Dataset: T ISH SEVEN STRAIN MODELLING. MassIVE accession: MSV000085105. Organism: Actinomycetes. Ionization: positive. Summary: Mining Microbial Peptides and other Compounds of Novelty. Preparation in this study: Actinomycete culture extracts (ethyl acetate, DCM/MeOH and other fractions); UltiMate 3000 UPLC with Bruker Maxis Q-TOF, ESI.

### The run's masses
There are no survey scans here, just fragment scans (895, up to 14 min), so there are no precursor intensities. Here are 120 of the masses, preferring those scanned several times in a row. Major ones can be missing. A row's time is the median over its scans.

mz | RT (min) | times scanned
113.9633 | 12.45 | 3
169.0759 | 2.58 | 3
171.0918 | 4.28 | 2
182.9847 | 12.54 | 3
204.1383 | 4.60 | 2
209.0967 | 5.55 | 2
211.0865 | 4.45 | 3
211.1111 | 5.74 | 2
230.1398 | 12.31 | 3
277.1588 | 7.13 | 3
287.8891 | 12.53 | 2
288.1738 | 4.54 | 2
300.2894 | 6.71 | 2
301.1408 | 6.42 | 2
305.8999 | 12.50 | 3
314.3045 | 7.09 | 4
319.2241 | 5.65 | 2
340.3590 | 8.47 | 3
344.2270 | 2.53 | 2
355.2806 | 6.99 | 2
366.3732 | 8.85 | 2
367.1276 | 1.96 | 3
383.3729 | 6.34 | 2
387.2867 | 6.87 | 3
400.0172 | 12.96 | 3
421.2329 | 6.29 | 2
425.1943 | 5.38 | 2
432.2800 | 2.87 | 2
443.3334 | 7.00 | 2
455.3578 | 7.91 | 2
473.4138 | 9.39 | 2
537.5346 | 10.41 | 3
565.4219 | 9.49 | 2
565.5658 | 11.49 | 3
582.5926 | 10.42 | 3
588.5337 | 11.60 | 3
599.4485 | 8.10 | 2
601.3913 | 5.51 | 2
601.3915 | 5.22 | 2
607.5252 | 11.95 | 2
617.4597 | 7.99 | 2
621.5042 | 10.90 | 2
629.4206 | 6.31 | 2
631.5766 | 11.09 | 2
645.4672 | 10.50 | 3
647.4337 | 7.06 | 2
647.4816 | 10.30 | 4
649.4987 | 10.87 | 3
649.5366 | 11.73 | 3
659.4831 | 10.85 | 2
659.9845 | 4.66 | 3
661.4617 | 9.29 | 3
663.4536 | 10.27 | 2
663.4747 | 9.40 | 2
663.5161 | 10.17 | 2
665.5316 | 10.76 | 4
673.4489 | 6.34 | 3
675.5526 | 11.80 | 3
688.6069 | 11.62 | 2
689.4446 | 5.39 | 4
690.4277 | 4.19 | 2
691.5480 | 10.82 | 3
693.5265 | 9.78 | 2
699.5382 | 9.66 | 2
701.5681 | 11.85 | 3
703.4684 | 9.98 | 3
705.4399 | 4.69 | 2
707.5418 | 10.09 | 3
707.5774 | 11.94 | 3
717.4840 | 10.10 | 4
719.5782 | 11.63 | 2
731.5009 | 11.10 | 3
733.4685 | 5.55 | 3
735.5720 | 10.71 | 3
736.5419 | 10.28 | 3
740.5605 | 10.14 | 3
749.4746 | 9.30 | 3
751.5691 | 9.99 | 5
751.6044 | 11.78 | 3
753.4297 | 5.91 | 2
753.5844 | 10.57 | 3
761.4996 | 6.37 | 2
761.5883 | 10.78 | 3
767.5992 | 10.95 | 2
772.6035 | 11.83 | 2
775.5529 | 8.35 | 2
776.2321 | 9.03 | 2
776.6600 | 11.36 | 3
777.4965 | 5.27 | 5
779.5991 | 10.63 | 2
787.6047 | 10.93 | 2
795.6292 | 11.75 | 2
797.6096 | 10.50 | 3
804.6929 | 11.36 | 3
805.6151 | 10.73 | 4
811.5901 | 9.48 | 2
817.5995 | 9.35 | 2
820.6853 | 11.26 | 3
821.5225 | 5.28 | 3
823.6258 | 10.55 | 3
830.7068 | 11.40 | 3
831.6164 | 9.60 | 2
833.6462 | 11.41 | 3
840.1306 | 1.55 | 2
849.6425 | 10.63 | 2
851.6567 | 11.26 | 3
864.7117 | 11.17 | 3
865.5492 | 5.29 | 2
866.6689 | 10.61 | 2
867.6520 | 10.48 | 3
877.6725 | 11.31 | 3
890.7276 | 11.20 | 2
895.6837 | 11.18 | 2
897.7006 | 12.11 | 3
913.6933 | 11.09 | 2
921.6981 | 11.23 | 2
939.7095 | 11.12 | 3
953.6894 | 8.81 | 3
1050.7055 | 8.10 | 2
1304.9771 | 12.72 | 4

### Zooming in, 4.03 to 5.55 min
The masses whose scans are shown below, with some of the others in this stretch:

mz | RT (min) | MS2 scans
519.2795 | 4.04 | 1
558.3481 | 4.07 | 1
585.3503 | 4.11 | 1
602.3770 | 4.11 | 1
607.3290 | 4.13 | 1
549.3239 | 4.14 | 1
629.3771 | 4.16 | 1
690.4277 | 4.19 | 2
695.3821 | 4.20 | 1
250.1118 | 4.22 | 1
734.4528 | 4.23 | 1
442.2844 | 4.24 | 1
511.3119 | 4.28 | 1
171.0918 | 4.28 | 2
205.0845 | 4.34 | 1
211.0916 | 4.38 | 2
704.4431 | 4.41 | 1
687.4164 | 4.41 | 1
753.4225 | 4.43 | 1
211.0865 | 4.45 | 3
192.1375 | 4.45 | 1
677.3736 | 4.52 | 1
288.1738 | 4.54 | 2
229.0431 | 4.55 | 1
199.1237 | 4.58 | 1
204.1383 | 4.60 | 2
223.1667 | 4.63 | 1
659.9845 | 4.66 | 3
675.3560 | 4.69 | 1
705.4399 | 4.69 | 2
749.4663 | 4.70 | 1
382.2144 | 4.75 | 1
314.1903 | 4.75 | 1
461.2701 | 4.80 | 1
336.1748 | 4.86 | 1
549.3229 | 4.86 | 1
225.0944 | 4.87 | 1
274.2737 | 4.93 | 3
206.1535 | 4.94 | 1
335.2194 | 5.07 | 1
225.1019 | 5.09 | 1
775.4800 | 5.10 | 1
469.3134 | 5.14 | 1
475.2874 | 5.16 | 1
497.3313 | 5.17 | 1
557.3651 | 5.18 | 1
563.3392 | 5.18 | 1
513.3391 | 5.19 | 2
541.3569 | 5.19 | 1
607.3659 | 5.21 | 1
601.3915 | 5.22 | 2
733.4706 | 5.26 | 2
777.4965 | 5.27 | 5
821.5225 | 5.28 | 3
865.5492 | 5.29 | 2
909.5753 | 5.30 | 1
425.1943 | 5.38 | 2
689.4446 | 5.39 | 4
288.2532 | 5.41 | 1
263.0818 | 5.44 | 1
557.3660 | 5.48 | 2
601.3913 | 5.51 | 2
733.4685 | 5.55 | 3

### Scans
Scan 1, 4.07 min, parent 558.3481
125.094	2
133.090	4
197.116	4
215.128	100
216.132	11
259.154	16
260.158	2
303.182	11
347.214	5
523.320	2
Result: Ion C25H52NO12+, likely [M+NH4]+ of C25H48O12; structure open. Confidence 0.94.
Peak formulas, by exact mass: 197.116 C11H17O3+; 215.128 C11H19O4+; 259.154 C13H23O5+
Possible structures for C25H48O12 [M+NH4]+ (probability): O=C(O)CCCCCCCC(=O)OCCOCCOCCOCCOCCOCCOCCOCCO (in silico) 13%; O=C(CCCCCCCC(=O)OCCOCCOCCOCCO)OCCOCCOCCOCCO (in silico) 9%; other 78%

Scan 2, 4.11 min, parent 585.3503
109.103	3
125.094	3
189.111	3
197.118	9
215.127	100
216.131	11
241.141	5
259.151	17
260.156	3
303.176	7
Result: The ion is C27H53O13+. Confidence 0.94.
Peak formulas, by exact mass: 197.118 C11H17O3+; 215.127 C11H19O4+; 241.141 C13H21O4+

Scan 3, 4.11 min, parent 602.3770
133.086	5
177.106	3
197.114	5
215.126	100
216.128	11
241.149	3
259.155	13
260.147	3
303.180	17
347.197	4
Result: Ion C27H56NO13+, likely [M+NH4]+ of C27H52O13; structure open. Confidence 0.91.
Peak formulas, by exact mass: 133.086 C6H13O3+; 215.126 C11H19O4+; 259.155 C13H23O5+; 303.180 C15H27O6+
Possible structures for C27H52O13 [M+NH4]+ (probability): O=C(O)CCCCCCCC(=O)OCCOCCOCCOCCOCCOCCOCCOCCOCCO (in silico) 15%; O=C(CCCCCCCC(=O)OCCOCCOCCOCCOCCO)OCCOCCOCCOCCO (in silico) 7%; other 78%

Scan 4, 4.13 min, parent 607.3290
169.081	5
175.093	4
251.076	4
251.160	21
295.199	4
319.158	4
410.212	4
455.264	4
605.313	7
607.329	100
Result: Elutes with scan 3, and together they fit one molecule, C27H52O13, as [M+NH4]+ there and [M+Na]+ here. That would make the ion C27H52NaO13+.

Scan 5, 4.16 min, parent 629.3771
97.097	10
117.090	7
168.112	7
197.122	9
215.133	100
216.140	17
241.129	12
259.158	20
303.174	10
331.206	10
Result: The ion is C29H57O14+. This scan alone may not settle the call. Much of the strong signal is not assigned to this ion.

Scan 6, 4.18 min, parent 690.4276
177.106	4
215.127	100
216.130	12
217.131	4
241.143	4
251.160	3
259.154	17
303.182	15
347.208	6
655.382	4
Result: Ion C31H64NO15+, likely [M+NH4]+ of C31H60O15; structure open. Confidence 0.94.
Peak formulas, by exact mass: 215.127 C11H19O4+; 241.143 C13H21O4+; 259.154 C13H23O5+
Possible structures for C31H60O15 [M+NH4]+ (probability): O=C(O)CCCCCCCC(=O)OCCOCCOCCOCCOCCOCCOCCOCCOCCOCCOCCO (in silico) 20%; other 80%

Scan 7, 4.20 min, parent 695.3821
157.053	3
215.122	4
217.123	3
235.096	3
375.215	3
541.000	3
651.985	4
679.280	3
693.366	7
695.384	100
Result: Elutes with scan 6, and together they fit one molecule, C31H60O15, as [M+NH4]+ there and [M+Na]+ here. That would make the ion C31H60NaO15+.

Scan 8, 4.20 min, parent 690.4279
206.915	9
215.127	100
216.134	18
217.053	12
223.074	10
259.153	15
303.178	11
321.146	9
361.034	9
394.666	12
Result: Ion C31H64NO15+, likely [M+NH4]+ of C31H60O15; structure open. This scan alone may not settle the call. Confidence 0.92.
Peak formulas, by exact mass: 215.127 C11H19O4+; 223.074 C15H11O2+; 259.153 C13H23O5+; 303.178 C15H27O6+; 321.146 C21H21O3+
Possible structures for C31H60O15 [M+NH4]+ (probability): O=C(O)CCCCCCCC(=O)OCCOCCOCCOCCOCCOCCOCCOCCOCCOCCOCCO (in silico) 18%; other 82%

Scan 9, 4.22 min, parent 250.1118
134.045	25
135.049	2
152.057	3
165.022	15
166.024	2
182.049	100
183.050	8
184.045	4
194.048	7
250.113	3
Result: Ion C11H16N5S+, likely [M+H]+ of C11H15N5S; structure open. Confidence 0.98. Class: Imidazopyrimidines.
Peak formulas, by exact mass: 134.045 C5H4N5+; 165.022 C6H5N4S+ (C5H11N lost); 182.049 C6H8N5S+ (C5H8 lost); 194.048 C7H8N5S+ (C4H8 lost); 250.113 C11H16N5S+ (precursor)
Possible structures for C11H15N5S [M+H]+ (probability): N-(3-methylbut-2-enyl)-2-methylsulfanyl-7H-purin-6-amine, CSc1nc(NCC=C(C)C)c2[nH]cnc2n1 34%; other 66%

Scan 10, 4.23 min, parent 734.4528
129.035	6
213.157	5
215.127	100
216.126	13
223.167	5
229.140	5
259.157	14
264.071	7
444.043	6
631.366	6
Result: Ion C33H68NO16+, likely [M+NH4]+ of C33H64O16; structure open. This scan alone may not settle the call. Confidence 0.81.
Peak formulas, by exact mass: 215.127 C11H19O4+; 223.167 C14H23O2+; 264.071 C9H14NO8+; 631.366 C32H55O12+

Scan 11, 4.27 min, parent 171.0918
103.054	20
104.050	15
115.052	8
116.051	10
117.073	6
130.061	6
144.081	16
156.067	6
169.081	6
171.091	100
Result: Ion C11H11N2+, likely [M+H]+ of C11H10N2; structure open. This scan alone may not settle the call. Confidence 0.74.
Peak formulas, by exact mass: 103.054 C8H7+ (C3H4N2 lost); 104.050 C7H6N+ (C4H5N lost); 144.081 C10H10N+ (HCN lost); 171.091 C11H11N2+ (precursor)

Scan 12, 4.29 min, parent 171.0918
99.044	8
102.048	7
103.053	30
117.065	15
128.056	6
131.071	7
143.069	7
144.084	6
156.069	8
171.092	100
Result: Ion C11H11N2+, likely [M+H]+ of C11H10N2; structure open.

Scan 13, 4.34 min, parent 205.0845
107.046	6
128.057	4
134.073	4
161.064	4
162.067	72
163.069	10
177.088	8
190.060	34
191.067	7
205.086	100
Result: Ion formula probably C12H13O3+. This scan alone may not settle the call. Confidence 0.81.

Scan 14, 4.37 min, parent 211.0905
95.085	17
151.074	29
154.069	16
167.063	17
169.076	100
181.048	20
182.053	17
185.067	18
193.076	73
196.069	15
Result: Small ions: 95.085 C7H11+. No formula scored well. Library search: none.

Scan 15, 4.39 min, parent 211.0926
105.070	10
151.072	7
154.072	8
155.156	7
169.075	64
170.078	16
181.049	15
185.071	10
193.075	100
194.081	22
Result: No formula scored well. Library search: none.

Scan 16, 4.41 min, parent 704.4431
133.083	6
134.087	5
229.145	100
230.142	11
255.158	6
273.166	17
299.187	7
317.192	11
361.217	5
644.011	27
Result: The ion is C32H66NO15+. This scan alone may not settle the call. Confidence 0.92.
Peak formulas, by exact mass: 255.158 C14H23O4+; 317.192 C23H25O+; 361.217 C25H29O2+

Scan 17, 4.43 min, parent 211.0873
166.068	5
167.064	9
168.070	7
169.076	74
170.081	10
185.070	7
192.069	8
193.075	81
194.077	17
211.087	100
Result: Ion C13H11N2O+, likely [M+H]+ of C13H10N2O; structure open. This scan alone may not settle the call. Confidence 0.90.
Peak formulas, by exact mass: 169.076 C11H9N2+ (C2H2O lost); 185.070 C11H9N2O+ (C2H2 lost); 193.075 C13H9N2+ (H2O lost); 211.087 C13H11N2O+ (precursor)
Possible structures for C13H10N2O [M+H]+ (probability): 1-acetyl beta carboline, CC(=O)c1nccc2c1[nH]c1ccccc12 40%; other 60%

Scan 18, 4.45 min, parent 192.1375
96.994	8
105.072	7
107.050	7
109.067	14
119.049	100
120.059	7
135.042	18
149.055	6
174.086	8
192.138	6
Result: The ion is C12H18NO+. Confidence 1.00.
Peak formulas, by exact mass: 107.050 C7H7O+ (C5H11N lost); 119.049 C8H7O+ (C4H11N lost); 192.138 C12H18NO+ (precursor)

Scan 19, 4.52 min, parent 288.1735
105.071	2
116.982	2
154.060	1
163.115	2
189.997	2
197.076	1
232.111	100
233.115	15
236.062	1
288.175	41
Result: Ion formula probably C21H22N+. Confidence 0.54.
Peak formulas, by exact mass: 232.111 C17H14N+ (C4H8 lost); 288.175 C21H22N+ (precursor)

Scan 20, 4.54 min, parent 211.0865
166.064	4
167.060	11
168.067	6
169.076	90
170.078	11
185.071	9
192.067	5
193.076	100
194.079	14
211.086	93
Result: Level 2: 1-acetyl beta carboline | C13H10N2O | [M+H]+ | CC(=O)c1nccc2c1[nH]c1ccccc12.
Peak formulas, by exact mass: 166.064 C12H8N+ (CH3NO lost); 167.060 C11H7N2+ (C2H4O lost); 169.076 C11H9N2+ (C2H2O lost); 185.071 C11H9N2O+ (C2H2 lost); 193.076 C13H9N2+ (H2O lost); 211.086 C13H11N2O+ (precursor)

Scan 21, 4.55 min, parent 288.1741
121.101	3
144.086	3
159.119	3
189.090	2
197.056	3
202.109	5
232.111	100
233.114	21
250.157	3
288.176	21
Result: Losses from the precursor: C4H8 to 232.111. Tentative formulas, best first: C21H22N+, score 0.29. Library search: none.

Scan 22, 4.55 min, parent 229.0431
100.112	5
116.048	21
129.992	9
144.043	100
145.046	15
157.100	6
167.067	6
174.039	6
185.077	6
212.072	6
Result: Ion formula probably C12H9N2OS+. Confidence 0.58.
Peak formulas, by exact mass: 116.048 C8H6N+; 144.043 C9H6NO+ (C3H3NS lost)
Possible structures for C12H8N2OS [M+H]+ (probability): Indothiazinone, O=C(c1nccs1)c1c[nH]c2ccccc12 38%; other 62%

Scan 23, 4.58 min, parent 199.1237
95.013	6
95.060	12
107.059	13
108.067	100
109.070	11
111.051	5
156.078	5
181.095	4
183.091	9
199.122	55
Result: Ion C13H15N2+, likely [M+H]+ of C13H14N2; structure open. Confidence 0.94.
Peak formulas, by exact mass: 95.060 C5H7N2+; 107.059 C6H7N2+ (C7H8 lost); 183.091 C12H11N2+ (CH4 lost); 199.122 C13H15N2+ (precursor)

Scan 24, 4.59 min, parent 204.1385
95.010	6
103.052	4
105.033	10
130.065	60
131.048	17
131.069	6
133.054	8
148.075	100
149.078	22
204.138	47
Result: The ion is C13H18NO+. This scan alone may not settle the call. Confidence 0.91.
Peak formulas, by exact mass: 105.033 C7H5O+ (C6H13N lost); 130.065 C9H8N+ (C4H10O lost); 131.048 C9H7O+ (C4H11N lost); 148.075 C9H10NO+ (C4H8 lost); 204.138 C13H18NO+ (precursor)

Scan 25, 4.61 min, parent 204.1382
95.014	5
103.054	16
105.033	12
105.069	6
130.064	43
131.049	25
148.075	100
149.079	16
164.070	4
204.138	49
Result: Ion C13H18NO+, likely [M+H]+ of C13H17NO; structure open. Confidence 0.82.
Peak formulas, by exact mass: 103.054 C8H7+; 105.033 C7H5O+ (C6H13N lost); 105.069 C8H9+ (C5H9NO lost); 130.064 C9H8N+ (C4H10O lost); 131.049 C9H7O+ (C4H11N lost); 148.075 C9H10NO+ (C4H8 lost); 204.138 C13H18NO+ (precursor)

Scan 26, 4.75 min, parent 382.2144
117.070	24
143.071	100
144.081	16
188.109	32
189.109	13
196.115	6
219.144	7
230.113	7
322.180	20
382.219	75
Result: Small ions: 144.081 C10H10N+, 117.070 C9H9+. No formula scored well. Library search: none.

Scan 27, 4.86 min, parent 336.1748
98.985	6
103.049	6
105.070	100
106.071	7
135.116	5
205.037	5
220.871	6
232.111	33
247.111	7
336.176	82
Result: Small ions: 105.070 C8H9+, 103.049 C3H7N2O2+. No formula scored well. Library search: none.

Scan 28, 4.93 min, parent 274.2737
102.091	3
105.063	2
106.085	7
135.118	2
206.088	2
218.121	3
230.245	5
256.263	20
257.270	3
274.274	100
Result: The ion is C16H36NO2+. Confidence 0.97.
Peak formulas, by exact mass: 102.091 C5H12NO+; 106.085 C4H12NO2+; 135.118 C10H15+; 230.245 C14H32NO+ (C2H4O lost); 256.263 C16H34NO+ (H2O lost); 274.274 C16H36NO2+ (precursor)
Possible structures (probability): Palmitic acid, CCCCCCCCCCCCCCCC(=O)O as [M+NH4]+ 26%; Lauryldiethanolamine, CCCCCCCCCCCCN(CCO)CCO as [M+H]+ 4%; other 70%

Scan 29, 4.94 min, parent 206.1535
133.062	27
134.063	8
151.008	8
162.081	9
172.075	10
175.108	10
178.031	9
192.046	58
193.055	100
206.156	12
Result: Ion formula probably C13H20NO+. Much of the strong signal is not assigned to this ion.

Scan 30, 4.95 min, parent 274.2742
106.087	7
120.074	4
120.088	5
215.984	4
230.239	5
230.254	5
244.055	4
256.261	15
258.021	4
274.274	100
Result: The ion is C16H36NO2+.

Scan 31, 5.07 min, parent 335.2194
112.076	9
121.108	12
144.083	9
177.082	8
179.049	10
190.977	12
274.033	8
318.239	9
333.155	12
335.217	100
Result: Ion formula probably C18H32NaO4+. This ion alone may not settle the call.

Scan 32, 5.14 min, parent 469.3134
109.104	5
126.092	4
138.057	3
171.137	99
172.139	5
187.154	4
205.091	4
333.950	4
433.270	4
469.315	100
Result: Tentatively Tetraethylene glycol di(2-ethylhexanoate), CCCCC(CC)C(=O)OCCOCCOCCOCCOC(=O)C(CC)CCCC (C24H46O7, [M+Na]+). Confidence 0.52.
Peak formulas, by exact mass: 171.137 C10H19O2+; 469.315 C24H46NaO7+ (precursor)
Possible structures for C24H46O7 [M+Na]+ (probability): Tetraethylene glycol di(2-ethylhexanoate), CCCCC(CC)C(=O)OCCOCCOCCOCCOC(=O)C(CC)CCCC 52%; 2-[2-[2-(2-octanoyloxyethoxy)ethoxy]ethoxy]ethyl octanoate, CCCCCCCC(=O)OCCOCCOCCOCCOC(=O)CCCCCCC 4%; other 44%

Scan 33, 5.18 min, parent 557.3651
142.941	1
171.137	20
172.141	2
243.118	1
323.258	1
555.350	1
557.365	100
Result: No formula scored well. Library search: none.

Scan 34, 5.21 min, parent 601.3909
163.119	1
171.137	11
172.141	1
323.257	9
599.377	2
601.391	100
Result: Tentative formulas, best first: C39H53O5+, score 0.12. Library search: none.

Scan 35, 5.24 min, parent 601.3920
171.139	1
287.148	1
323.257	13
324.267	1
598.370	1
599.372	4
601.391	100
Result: Tentative formulas, best first: C36H57O5S+, score 0.10. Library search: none.

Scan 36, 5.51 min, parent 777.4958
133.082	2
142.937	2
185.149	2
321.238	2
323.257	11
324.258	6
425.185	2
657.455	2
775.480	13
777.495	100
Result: No formula scored well. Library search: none.

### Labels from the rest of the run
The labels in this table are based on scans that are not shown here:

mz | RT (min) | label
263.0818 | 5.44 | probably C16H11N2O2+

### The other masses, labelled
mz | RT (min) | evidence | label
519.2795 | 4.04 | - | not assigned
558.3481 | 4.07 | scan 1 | probably C25H48O12 [M+NH4]+
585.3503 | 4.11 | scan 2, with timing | probably [M+H]+ of the molecule that gives 602.3770 (C27H52O13)
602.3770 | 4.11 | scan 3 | probably C27H52O13 [M+NH4]+
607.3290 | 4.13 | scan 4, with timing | probably [M+Na]+ of the molecule that gives 602.3770 (C27H52O13)
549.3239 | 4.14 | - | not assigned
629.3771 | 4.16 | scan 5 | probably C29H57O14+ (the spectrum may be mixed)
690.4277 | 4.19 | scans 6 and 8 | probably C31H60O15 [M+NH4]+
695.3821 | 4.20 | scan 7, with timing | probably [M+Na]+ of the molecule that gives 690.4277 (C31H60O15)
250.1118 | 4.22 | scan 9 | probably C11H15N5S [M+H]+
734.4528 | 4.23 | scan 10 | probably C33H64O16 [M+NH4]+
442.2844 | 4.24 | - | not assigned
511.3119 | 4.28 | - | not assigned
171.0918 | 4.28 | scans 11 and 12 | probably C11H10N2 [M+H]+
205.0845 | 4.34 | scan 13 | tentatively C12H13O3+
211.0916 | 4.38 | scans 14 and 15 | not assigned
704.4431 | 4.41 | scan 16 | probably C32H66NO15+
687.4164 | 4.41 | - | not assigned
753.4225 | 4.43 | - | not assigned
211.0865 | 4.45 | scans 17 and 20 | putatively 1-acetyl beta carboline, C13H10N2O [M+H]+
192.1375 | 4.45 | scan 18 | C12H18NO+
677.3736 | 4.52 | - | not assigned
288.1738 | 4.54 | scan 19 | tentatively C21H22N+
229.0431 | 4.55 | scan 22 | tentatively C12H9N2OS+
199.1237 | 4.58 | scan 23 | probably C13H14N2 [M+H]+
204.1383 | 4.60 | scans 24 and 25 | probably C13H17NO [M+H]+
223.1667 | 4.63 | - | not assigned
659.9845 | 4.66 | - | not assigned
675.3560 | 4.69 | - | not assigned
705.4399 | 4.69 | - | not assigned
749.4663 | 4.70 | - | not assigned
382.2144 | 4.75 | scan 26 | not assigned
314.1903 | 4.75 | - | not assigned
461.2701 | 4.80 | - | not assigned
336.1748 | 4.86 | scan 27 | not assigned
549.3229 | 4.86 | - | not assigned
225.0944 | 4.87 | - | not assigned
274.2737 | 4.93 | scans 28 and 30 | C16H36NO2+
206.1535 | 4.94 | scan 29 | tentatively C13H20NO+ (the spectrum may be mixed)
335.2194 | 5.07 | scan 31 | tentatively C18H32NaO4+
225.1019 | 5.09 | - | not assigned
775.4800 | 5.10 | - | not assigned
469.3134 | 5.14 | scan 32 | tentatively Tetraethylene glycol di(2-ethylhexanoate), C24H46O7 [M+Na]+, usually a lab contaminant
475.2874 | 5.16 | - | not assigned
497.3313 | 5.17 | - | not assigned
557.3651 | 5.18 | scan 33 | not assigned
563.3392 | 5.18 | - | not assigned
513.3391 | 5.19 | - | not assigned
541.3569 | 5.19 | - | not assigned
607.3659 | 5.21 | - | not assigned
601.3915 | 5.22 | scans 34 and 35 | not assigned
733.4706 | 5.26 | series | probably a PEG-type polymer or detergent, one of a series 44.026 Da apart in neutral mass
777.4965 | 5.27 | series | probably a PEG-type polymer or detergent, one of a series 44.026 Da apart in neutral mass
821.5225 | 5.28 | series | probably a PEG-type polymer or detergent, one of a series 44.026 Da apart in neutral mass
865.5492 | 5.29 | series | probably a PEG-type polymer or detergent, one of a series 44.026 Da apart in neutral mass
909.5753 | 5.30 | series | probably a PEG-type polymer or detergent, one of a series 44.026 Da apart in neutral mass
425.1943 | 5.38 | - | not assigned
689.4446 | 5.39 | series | probably a PEG-type polymer or detergent, one of a series 44.026 Da apart in neutral mass
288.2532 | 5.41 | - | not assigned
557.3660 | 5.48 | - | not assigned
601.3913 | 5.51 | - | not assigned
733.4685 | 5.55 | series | probably a PEG-type polymer or detergent, one of a series 44.026 Da apart in neutral mass

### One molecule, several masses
- At 4.11 min, 3 masses probably come from one molecule, C27H52O13: 602.3770 [M+NH4]+, 585.3503 [M+H]+ and 607.3290 [M+Na]+.
- At 4.19 min, 2 masses probably come from one molecule, C31H60O15: 690.4277 [M+NH4]+ and 695.3821 [M+Na]+.